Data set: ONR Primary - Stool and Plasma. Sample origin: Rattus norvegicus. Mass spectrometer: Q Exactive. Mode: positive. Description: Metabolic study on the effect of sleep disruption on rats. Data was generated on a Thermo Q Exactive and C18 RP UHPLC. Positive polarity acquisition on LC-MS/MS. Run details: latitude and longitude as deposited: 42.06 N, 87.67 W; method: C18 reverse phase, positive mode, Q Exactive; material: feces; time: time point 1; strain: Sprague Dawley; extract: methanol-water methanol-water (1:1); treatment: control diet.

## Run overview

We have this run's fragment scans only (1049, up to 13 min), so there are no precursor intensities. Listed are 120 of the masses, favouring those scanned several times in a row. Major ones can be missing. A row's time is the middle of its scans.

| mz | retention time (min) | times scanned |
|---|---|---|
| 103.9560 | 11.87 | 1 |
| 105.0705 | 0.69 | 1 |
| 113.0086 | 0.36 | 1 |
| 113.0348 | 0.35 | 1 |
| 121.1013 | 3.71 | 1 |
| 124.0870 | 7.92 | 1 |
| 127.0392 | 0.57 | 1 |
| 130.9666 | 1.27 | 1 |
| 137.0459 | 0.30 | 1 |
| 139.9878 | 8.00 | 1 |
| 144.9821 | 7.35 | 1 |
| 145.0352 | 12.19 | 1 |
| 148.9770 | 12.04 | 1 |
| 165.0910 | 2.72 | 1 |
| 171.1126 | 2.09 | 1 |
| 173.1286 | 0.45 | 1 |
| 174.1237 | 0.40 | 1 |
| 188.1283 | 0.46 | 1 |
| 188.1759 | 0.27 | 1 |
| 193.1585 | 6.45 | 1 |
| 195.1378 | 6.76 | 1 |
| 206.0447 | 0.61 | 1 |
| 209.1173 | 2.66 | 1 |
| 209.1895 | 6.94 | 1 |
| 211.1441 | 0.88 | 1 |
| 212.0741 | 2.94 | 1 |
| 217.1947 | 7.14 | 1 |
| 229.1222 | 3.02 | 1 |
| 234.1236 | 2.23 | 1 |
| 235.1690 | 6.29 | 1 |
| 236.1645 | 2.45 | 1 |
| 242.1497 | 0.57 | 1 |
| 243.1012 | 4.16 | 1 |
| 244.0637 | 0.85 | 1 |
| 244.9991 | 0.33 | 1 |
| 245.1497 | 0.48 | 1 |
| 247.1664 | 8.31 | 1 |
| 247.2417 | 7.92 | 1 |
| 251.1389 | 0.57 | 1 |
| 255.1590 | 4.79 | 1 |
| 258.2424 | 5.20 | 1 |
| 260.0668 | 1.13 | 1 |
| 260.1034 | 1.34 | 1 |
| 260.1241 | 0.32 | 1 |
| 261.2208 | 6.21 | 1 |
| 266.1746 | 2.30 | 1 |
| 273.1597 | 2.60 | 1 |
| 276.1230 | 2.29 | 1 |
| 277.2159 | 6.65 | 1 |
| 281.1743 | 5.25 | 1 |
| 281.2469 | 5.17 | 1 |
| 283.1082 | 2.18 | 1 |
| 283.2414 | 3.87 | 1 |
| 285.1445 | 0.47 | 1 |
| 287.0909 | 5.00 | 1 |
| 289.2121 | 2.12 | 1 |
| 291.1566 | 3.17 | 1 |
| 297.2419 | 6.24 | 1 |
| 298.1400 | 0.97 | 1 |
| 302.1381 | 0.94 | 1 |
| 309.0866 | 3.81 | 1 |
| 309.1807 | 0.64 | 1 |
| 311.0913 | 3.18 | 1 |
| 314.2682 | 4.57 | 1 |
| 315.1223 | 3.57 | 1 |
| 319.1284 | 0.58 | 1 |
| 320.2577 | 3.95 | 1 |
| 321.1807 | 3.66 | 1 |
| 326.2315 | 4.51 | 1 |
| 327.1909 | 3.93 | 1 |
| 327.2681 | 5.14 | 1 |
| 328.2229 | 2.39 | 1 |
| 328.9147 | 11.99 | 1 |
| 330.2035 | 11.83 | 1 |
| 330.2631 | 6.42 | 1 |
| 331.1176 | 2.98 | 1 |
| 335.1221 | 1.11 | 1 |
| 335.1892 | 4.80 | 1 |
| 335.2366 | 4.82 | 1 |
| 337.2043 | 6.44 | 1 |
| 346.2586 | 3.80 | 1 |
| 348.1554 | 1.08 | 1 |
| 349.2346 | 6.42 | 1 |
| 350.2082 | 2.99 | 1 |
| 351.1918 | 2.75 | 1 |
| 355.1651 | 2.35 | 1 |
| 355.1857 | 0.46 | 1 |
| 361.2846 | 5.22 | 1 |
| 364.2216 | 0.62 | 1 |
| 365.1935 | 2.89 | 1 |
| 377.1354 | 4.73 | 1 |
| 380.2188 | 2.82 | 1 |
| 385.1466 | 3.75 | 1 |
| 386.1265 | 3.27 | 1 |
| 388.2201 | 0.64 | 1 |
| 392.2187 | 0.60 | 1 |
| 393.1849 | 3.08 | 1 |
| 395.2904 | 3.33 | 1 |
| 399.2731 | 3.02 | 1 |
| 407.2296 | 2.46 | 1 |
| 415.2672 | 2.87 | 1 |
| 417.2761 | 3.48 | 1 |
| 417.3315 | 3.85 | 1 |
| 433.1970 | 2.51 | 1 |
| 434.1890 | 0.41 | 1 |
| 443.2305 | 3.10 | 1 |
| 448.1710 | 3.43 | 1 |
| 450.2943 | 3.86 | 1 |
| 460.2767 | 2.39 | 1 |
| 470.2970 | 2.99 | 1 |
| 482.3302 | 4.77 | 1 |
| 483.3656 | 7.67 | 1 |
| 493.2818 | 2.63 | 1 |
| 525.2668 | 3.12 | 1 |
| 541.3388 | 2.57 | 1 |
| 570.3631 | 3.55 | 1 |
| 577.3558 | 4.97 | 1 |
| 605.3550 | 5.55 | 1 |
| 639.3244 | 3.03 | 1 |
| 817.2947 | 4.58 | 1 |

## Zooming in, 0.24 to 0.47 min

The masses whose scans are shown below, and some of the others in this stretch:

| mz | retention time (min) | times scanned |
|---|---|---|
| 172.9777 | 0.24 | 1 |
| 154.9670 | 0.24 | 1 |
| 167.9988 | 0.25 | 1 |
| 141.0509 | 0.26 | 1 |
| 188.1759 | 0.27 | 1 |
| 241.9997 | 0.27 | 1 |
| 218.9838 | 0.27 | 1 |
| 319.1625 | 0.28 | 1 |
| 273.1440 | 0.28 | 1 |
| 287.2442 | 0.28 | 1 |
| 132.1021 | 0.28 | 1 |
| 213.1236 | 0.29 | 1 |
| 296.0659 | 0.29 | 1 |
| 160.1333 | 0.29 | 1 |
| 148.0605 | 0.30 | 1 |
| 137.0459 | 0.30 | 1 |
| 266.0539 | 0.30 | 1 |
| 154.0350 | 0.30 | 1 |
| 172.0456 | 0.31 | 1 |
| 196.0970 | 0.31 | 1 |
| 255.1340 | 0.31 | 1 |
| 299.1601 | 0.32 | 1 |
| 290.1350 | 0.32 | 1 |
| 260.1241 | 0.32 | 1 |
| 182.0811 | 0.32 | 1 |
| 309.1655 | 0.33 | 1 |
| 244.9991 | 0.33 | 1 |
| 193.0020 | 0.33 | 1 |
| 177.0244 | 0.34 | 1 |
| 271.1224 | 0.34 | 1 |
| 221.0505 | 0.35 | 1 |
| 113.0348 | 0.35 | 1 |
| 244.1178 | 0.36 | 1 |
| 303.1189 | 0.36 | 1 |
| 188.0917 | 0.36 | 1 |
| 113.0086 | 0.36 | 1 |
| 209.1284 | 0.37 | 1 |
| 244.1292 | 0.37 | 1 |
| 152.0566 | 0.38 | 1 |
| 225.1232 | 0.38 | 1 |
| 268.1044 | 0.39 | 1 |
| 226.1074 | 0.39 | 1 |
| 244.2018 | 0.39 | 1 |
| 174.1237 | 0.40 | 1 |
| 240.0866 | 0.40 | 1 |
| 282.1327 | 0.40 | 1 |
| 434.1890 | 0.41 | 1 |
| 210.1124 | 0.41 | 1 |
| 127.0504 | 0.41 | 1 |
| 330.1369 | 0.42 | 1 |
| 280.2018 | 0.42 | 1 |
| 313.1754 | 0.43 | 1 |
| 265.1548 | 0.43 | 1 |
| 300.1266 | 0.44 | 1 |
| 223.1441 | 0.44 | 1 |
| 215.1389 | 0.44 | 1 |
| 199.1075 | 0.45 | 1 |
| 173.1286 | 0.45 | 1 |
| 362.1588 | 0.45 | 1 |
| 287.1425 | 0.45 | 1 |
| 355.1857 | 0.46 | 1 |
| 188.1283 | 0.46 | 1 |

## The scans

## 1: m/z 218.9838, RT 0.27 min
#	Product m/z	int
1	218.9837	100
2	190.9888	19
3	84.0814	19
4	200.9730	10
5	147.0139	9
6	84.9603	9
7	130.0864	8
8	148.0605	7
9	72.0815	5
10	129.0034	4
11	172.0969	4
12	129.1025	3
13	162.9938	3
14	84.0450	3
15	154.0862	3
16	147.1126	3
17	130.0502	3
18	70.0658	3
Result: Reads as inorganic or metal-containing ion. This scan alone may not settle the call. (p = 0.78)

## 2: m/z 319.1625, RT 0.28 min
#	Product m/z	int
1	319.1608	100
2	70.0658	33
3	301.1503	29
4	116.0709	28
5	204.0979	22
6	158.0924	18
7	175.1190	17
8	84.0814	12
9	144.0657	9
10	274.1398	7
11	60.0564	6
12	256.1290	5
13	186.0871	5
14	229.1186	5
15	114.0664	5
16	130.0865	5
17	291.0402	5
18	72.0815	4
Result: Peaks explained: 301.1503 C12H21N4O5+, 70.0658 C4H8N+. Ion C12H23N4O6+, likely [M+H]+ of C12H22N4O6; structure open. (p = 0.75)

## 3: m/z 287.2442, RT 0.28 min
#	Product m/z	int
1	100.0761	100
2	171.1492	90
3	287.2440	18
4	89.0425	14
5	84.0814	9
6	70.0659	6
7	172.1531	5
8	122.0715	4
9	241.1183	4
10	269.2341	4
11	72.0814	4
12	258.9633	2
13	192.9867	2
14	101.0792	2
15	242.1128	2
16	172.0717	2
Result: Assigned product ions: 171.1492 C9H19N2O+, 100.0761 C5H10NO+. [M+H]+ of C14H30N4O2, probably N1,N12-Diacetylspermine, CC(=O)NCCCNCCCCNCCCNC(C)=O. (p = 0.72). Likely class: Carboximidic acids and derivatives.
Ranked candidates for C14H30N4O2 [M+H]+: N1,N12-Diacetylspermine, CC(=O)NCCCNCCCCNCCCNC(C)=O (72%) | other (28%)

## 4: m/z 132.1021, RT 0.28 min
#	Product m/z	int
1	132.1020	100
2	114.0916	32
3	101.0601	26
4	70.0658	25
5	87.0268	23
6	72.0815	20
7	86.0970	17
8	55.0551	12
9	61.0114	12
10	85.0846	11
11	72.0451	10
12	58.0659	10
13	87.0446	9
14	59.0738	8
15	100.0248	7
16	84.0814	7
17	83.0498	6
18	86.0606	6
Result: Ion C6H14NO2+, likely [M+H]+ of C6H13NO2; structure open. (p = 0.82)

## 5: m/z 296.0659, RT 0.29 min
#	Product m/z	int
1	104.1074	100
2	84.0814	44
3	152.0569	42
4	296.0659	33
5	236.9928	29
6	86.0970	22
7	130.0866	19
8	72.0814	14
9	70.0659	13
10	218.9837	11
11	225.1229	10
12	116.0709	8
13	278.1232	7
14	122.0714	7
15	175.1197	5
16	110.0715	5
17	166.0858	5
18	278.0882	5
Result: [M+K]+ of C8H20NO6P, probably Glycero-3-phosphocholine, C[N+](C)(C)CCOP(=O)([O-])OCC(O)CO. Another ion of the same compound would help confirm this. (p = 0.71)

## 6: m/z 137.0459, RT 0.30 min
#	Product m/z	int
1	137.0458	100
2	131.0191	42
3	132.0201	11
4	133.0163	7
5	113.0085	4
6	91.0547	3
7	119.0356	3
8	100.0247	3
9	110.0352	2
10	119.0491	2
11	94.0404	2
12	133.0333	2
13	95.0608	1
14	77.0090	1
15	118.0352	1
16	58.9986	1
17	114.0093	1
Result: Fragments: 119.0356 C5H3N4+, 110.0352 C4H4N3O+, 94.0404 C4H4N3+. Ion C5H5N4O+, likely [M+H]+ of C5H4N4O; structure open.

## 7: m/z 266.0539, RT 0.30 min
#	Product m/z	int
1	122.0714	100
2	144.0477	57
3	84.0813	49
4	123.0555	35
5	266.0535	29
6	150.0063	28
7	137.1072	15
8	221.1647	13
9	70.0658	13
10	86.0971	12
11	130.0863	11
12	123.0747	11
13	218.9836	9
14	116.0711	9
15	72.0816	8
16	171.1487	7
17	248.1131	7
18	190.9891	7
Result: Peaks explained: 122.0714 C6H8N3+, 84.0813 C5H10N+. [M+K]+ of C9H13N3O4; best candidate, uncertain: Deoxycytidine, N=c1ccn(C2CC(O)C(CO)O2)c(O)n1. (p = 0.59).
Ranked candidates for C9H13N3O4 [M+K]+: Deoxycytidine, N=c1ccn(C2CC(O)C(CO)O2)c(O)n1 (59%) | other (41%)

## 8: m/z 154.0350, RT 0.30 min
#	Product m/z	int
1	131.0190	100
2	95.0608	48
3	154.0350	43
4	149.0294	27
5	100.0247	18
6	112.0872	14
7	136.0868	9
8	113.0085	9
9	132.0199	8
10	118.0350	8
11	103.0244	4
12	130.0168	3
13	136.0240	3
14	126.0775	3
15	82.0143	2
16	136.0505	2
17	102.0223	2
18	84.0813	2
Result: Unknown.

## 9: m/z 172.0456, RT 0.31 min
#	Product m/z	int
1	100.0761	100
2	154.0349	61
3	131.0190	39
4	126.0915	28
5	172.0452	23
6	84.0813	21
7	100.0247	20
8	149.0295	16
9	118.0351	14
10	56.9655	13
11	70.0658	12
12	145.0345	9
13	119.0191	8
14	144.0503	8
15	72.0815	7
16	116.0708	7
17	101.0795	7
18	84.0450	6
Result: Mass differences fit H2O to 154.0349.

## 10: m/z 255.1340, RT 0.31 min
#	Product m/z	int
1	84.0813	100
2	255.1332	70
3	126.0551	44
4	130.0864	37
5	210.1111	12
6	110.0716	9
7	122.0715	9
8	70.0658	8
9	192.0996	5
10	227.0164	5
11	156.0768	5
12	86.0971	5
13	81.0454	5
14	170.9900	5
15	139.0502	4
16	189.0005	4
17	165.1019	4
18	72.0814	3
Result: Assigned product ions: 130.0864 C6H12NO2+, 126.0551 C6H8NO2+, 84.0813 C5H10N+, 70.0658 C4H8N+. Ion C12H19N2O4+, likely [M+H]+ of C12H18N2O4; structure open. (p = 0.83). Likely class: Carboxylic acids and derivatives.
Ranked candidates for C12H18N2O4 [M+H]+: Pyridosine, Cc1cc(=O)c(O)cn1CCCCC(N)C(=O)O (8%) | Furosine, NC(CCCCNCC(=O)c1ccco1)C(=O)O (6%) | other (86%)

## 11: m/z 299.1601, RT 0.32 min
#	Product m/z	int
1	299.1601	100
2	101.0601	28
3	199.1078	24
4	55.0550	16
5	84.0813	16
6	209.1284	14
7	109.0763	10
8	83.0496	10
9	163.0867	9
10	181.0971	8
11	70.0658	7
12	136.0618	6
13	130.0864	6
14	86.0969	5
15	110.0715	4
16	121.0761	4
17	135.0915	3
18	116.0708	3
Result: Small ions: 109.0763 C6H9N2+, 101.0601 C5H9O2+, 84.0813 C5H10N+, 83.0496 C5H7O+, 70.0658 C4H8N+.

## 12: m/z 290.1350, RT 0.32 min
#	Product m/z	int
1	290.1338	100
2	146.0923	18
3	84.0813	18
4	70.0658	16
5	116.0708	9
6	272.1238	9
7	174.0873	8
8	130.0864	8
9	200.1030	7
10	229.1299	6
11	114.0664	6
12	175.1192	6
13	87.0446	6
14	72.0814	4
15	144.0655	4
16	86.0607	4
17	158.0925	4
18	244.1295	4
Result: Best ion formula, uncertain: C11H20N3O6+. This scan alone may not settle the call. (p = 0.72)

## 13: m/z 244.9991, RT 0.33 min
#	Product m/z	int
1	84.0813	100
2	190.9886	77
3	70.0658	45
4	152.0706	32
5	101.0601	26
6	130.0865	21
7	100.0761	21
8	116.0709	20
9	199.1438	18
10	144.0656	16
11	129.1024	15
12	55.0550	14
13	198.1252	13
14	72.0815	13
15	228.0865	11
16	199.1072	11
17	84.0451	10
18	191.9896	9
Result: No confident match or formula.

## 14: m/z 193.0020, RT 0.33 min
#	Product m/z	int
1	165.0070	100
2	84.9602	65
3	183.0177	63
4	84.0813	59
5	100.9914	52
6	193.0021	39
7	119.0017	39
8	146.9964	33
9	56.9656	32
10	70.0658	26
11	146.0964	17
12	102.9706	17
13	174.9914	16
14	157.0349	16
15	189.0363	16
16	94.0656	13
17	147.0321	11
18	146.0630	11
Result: Reads as calcium adduct ion (CaC4H9O6+). (p = 0.60)

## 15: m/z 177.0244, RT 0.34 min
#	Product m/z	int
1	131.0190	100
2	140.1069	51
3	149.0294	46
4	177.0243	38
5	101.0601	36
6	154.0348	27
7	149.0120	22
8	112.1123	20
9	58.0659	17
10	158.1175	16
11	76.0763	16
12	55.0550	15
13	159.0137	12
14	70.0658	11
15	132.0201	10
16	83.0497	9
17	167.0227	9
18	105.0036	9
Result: Mass differences fit H2O to 159.0137, CO to 149.0294, CH2O2 to 131.0190.

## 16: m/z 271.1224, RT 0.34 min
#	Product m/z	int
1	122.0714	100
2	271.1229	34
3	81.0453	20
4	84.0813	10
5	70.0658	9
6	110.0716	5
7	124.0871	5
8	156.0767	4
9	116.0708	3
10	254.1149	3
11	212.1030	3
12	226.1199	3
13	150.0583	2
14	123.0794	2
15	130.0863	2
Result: Candidate ion formulas, none certain: C11H19N4O2S+ 0.26. Small ions: 122.0714 C6H8N3+, 84.0813 C5H10N+, 81.0453 C4H5N2+, 70.0658 C4H8N+.

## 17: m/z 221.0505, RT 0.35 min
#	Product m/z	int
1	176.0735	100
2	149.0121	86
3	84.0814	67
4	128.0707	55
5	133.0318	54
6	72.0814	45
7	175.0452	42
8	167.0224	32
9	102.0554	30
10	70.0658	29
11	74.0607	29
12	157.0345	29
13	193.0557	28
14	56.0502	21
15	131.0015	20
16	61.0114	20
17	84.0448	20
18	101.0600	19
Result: Mass differences fit CO to 193.0557, CH2O2 to 175.0452, CH2O2 + H2O to 157.0345.

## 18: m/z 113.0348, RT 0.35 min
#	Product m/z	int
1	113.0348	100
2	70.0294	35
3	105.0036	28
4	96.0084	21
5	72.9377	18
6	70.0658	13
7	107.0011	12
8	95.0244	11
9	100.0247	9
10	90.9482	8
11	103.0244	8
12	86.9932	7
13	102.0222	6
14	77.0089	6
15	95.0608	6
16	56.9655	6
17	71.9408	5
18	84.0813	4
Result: Fragments: 96.0084 C4H2NO2+, 95.0244 C4H3N2O+, 70.0294 C3H4NO+. [M+H]+ of C4H4N2O2; best candidate, uncertain: Uracil, O=c1cc[nH]c(=O)[nH]1.

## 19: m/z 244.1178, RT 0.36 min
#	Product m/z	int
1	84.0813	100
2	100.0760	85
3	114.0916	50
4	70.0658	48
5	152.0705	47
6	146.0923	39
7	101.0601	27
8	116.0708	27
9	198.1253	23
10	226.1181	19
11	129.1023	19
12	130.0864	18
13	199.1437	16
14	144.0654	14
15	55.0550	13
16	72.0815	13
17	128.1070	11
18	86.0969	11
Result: Candidate ion formulas, none certain: C11H18NO5+ 0.69. The first would be C11H17NO5 as [M+H]+. If C11H18NO5+: assigned product ions: 114.0916 C6H12NO+, 100.0760 C5H10NO+, 84.0813 C5H10N+.

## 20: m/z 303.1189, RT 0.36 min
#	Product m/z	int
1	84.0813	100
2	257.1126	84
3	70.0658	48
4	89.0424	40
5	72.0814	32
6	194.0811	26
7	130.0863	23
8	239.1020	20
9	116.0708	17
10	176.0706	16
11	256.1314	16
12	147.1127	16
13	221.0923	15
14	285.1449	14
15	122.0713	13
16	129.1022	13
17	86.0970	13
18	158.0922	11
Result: Ion C12H19N2O7+, likely [M+H]+ of C12H18N2O7; structure open. (p = 0.88)

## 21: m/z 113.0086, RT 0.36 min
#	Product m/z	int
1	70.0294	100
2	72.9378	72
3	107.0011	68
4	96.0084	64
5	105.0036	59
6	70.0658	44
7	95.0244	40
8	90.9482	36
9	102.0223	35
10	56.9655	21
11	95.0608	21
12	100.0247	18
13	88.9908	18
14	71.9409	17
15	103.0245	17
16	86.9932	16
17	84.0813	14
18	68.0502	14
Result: No annotation.

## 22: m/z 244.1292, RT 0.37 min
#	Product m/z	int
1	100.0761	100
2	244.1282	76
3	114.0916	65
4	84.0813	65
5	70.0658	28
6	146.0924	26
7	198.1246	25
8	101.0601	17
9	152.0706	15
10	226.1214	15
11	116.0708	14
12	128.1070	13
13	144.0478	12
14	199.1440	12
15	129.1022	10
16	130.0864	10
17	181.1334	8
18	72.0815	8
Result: Composition C10H18N3O4+; not identified further. (p = 0.91) Likely class: Carboxylic acids and derivatives. This scan alone may not settle the call.

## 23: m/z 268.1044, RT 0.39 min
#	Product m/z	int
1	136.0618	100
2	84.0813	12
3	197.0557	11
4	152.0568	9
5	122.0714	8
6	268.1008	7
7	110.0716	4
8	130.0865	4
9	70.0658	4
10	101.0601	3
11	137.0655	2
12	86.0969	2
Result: Fragments: 197.0557 C8H9N2O4+, 136.0618 C5H6N5+, 84.0813 C5H10N+. [M+H]+ of C10H13N5O4; best candidate, uncertain: Adenosine, Nc1ncnc2c1ncn2C1OC(CO)C(O)C1O. (p = 0.69). Likely class: Purine nucleosides.
Ranked candidates for C10H13N5O4 [M+H]+: Adenosine, Nc1ncnc2c1ncn2C1OC(CO)C(O)C1O (69%) | other (31%)

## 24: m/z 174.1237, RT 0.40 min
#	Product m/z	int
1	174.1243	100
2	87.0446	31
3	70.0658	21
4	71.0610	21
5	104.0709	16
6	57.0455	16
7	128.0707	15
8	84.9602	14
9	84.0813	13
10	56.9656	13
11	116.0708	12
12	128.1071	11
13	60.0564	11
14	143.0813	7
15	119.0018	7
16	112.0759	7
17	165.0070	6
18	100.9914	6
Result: Fragment formulas: 87.0446 C4H7O2+, 71.0610 C3H7N2+, 70.0658 C4H8N+. Ion C7H16N3O2+, likely [M+H]+ of C7H15N3O2; structure open. (p = 0.90).
Ranked candidates for C7H15N3O2 [M+H]+: CN=C(NC)NCCCC(=O)O (in silico) (21%) | other (79%)

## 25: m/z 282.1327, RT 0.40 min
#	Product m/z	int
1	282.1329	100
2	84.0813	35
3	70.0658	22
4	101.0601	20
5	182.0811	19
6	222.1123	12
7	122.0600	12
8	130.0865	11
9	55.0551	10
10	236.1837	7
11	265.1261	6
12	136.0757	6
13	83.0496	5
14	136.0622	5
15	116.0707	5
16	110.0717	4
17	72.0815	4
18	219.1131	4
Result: Best ion formula, uncertain: C14H20NO5+. This scan alone may not settle the call. (p = 0.63)

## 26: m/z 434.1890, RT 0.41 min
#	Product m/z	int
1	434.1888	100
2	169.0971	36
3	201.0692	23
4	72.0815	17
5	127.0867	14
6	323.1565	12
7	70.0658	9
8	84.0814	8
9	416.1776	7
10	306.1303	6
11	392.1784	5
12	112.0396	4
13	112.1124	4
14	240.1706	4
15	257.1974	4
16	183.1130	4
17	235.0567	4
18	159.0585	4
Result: Assigned product ions: 323.1565 C12H27N4O2S2+, 201.0692 C8H13N2O2S+, 169.0971 C8H13N2O2+, 127.0867 C6H11N2O+, 72.0815 C4H10N+, 70.0658 C4H8N+. Ion C17H32N5O4S2+, likely [M+H]+ of C17H31N5O4S2; structure open. (p = 0.87) Likely class: Carboxylic acids and derivatives.

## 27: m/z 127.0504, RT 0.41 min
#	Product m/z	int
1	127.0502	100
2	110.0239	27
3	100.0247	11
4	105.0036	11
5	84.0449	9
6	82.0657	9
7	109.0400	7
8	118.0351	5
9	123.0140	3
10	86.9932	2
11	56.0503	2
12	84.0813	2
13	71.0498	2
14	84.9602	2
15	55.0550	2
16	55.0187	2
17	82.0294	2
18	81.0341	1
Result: Fragment formulas: 110.0239 C5H4NO2+, 109.0400 C5H5N2O+, 84.0449 C4H6NO+. [M+H]+ of C5H6N2O2; best candidate, uncertain: Thymine, Cc1cnc(O)nc1O. (p = 0.59).
Ranked candidates for C5H6N2O2 [M+H]+: Thymine, Cc1cnc(O)nc1O (59%) | 5-methyl-1,2-dihydropyridazine-3,4-dione, Cc1c[nH][nH]c(=O)c1=O (11%) | 6-hydroxy-5-methyl-1H-pyrazin-2-one, Cc1ncc(=O)[nH]c1O (3%) | other (27%)

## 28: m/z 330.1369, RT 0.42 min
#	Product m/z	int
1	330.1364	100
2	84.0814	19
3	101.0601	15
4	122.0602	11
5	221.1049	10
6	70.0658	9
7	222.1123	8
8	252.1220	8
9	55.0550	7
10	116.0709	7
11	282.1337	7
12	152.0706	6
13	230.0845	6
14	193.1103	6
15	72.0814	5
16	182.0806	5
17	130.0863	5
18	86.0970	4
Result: Candidate ion formulas, none certain: C15H24NO5S+ 0.32. Mass differences fit CH4S to 282.1337. Small ions: 122.0602 C7H8NO+, 116.0709 C5H10NO2+, 101.0601 C5H9O2+, 84.0814 C5H10N+, 70.0658 C4H8N+.

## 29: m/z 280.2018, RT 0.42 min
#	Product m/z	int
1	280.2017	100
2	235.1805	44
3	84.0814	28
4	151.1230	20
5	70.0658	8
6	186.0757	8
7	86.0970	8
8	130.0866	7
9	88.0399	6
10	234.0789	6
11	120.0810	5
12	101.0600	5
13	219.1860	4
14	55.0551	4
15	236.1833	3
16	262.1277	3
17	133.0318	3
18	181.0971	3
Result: Assigned ions: 235.1805 C14H23N2O+, 151.1230 C9H15N2+, 84.0814 C5H10N+. Best ion formula, uncertain: C15H26N3O2+. (p = 0.61)

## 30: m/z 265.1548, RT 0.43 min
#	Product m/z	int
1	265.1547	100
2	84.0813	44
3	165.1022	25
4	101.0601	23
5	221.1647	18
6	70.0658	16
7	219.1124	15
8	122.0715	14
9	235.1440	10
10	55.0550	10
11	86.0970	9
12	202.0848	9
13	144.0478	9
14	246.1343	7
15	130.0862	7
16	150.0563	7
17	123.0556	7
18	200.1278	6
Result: Best ion formula, uncertain: C14H21N2O3+. This scan alone may not settle the call. (p = 0.83)

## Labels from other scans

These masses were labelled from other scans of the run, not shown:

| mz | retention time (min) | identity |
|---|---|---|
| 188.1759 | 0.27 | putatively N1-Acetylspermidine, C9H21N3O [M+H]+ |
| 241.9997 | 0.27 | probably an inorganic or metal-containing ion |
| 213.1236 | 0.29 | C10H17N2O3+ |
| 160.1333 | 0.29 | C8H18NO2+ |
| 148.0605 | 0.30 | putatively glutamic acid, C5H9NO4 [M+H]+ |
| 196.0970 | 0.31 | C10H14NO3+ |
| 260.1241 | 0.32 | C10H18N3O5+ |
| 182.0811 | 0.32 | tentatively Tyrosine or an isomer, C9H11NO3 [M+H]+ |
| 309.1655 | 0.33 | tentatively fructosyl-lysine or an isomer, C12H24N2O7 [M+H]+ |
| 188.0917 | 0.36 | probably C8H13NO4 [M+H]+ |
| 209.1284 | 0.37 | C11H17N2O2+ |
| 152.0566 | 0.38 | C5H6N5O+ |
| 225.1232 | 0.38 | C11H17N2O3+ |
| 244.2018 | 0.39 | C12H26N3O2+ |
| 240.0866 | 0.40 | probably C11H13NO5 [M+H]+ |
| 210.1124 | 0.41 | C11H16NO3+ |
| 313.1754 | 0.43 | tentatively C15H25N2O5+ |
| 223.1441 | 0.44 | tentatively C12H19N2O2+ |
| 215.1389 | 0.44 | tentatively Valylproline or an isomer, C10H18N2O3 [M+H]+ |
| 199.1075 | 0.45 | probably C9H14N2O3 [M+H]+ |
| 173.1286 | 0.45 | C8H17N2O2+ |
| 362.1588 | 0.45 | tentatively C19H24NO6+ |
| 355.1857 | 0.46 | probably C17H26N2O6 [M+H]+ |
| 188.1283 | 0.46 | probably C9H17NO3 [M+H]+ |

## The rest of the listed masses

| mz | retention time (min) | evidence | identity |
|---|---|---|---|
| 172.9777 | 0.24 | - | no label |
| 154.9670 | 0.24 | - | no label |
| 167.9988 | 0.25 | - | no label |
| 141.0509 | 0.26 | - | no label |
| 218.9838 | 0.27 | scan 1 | probably an inorganic or metal-containing ion |
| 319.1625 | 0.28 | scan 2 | probably C12H22N4O6 [M+H]+ |
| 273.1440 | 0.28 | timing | probably [M+H-2H2O]+ of the molecule that gives 309.1655 (tentatively fructosyl-lysine or an isomer) |
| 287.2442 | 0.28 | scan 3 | likely N1,N12-Diacetylspermine, C14H30N4O2 [M+H]+ |
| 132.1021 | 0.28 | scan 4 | probably C6H13NO2 [M+H]+ |
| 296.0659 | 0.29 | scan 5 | likely Glycero-3-phosphocholine, C8H20NO6P [M+K]+ |
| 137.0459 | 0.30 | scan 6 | probably C5H4N4O [M+H]+ |
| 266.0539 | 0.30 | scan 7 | tentatively Deoxycytidine, C9H13N3O4 [M+K]+ |
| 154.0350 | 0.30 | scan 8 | no label |
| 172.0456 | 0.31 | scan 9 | no label |
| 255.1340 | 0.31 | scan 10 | probably C12H18N2O4 [M+H]+ |
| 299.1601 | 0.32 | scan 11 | no label |
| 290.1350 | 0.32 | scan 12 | tentatively C11H20N3O6+ |
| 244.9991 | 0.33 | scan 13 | no label |
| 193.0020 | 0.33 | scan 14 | probably a calcium adduct ion |
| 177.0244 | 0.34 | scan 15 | no label |
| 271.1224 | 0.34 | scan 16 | no label |
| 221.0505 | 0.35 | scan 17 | no label |
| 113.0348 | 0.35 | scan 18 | tentatively Uracil, C4H4N2O2 [M+H]+ |
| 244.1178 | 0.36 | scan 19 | no label |
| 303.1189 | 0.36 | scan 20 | probably C12H18N2O7 [M+H]+ |
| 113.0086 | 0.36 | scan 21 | no label |
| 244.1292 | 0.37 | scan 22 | probably C10H18N3O4+ |
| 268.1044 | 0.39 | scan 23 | tentatively Adenosine, C10H13N5O4 [M+H]+ |
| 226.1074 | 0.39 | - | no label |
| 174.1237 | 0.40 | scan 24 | probably C7H15N3O2 [M+H]+ |
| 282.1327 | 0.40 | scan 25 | tentatively C14H20NO5+ |
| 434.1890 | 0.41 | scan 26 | probably C17H31N5O4S2 [M+H]+ |
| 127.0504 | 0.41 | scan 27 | tentatively Thymine, C5H6N2O2 [M+H]+ |
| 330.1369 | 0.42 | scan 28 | no label |
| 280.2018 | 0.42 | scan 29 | tentatively C15H26N3O2+ |
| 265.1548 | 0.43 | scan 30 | tentatively C14H21N2O3+ |
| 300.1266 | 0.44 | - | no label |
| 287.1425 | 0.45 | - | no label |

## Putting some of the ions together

- At 0.33 min, 2 masses probably come from one molecule, tentatively fructosyl-lysine or an isomer (C12H24N2O7): 309.1655 [M+H]+ and 273.1440 [M+H-2H2O]+.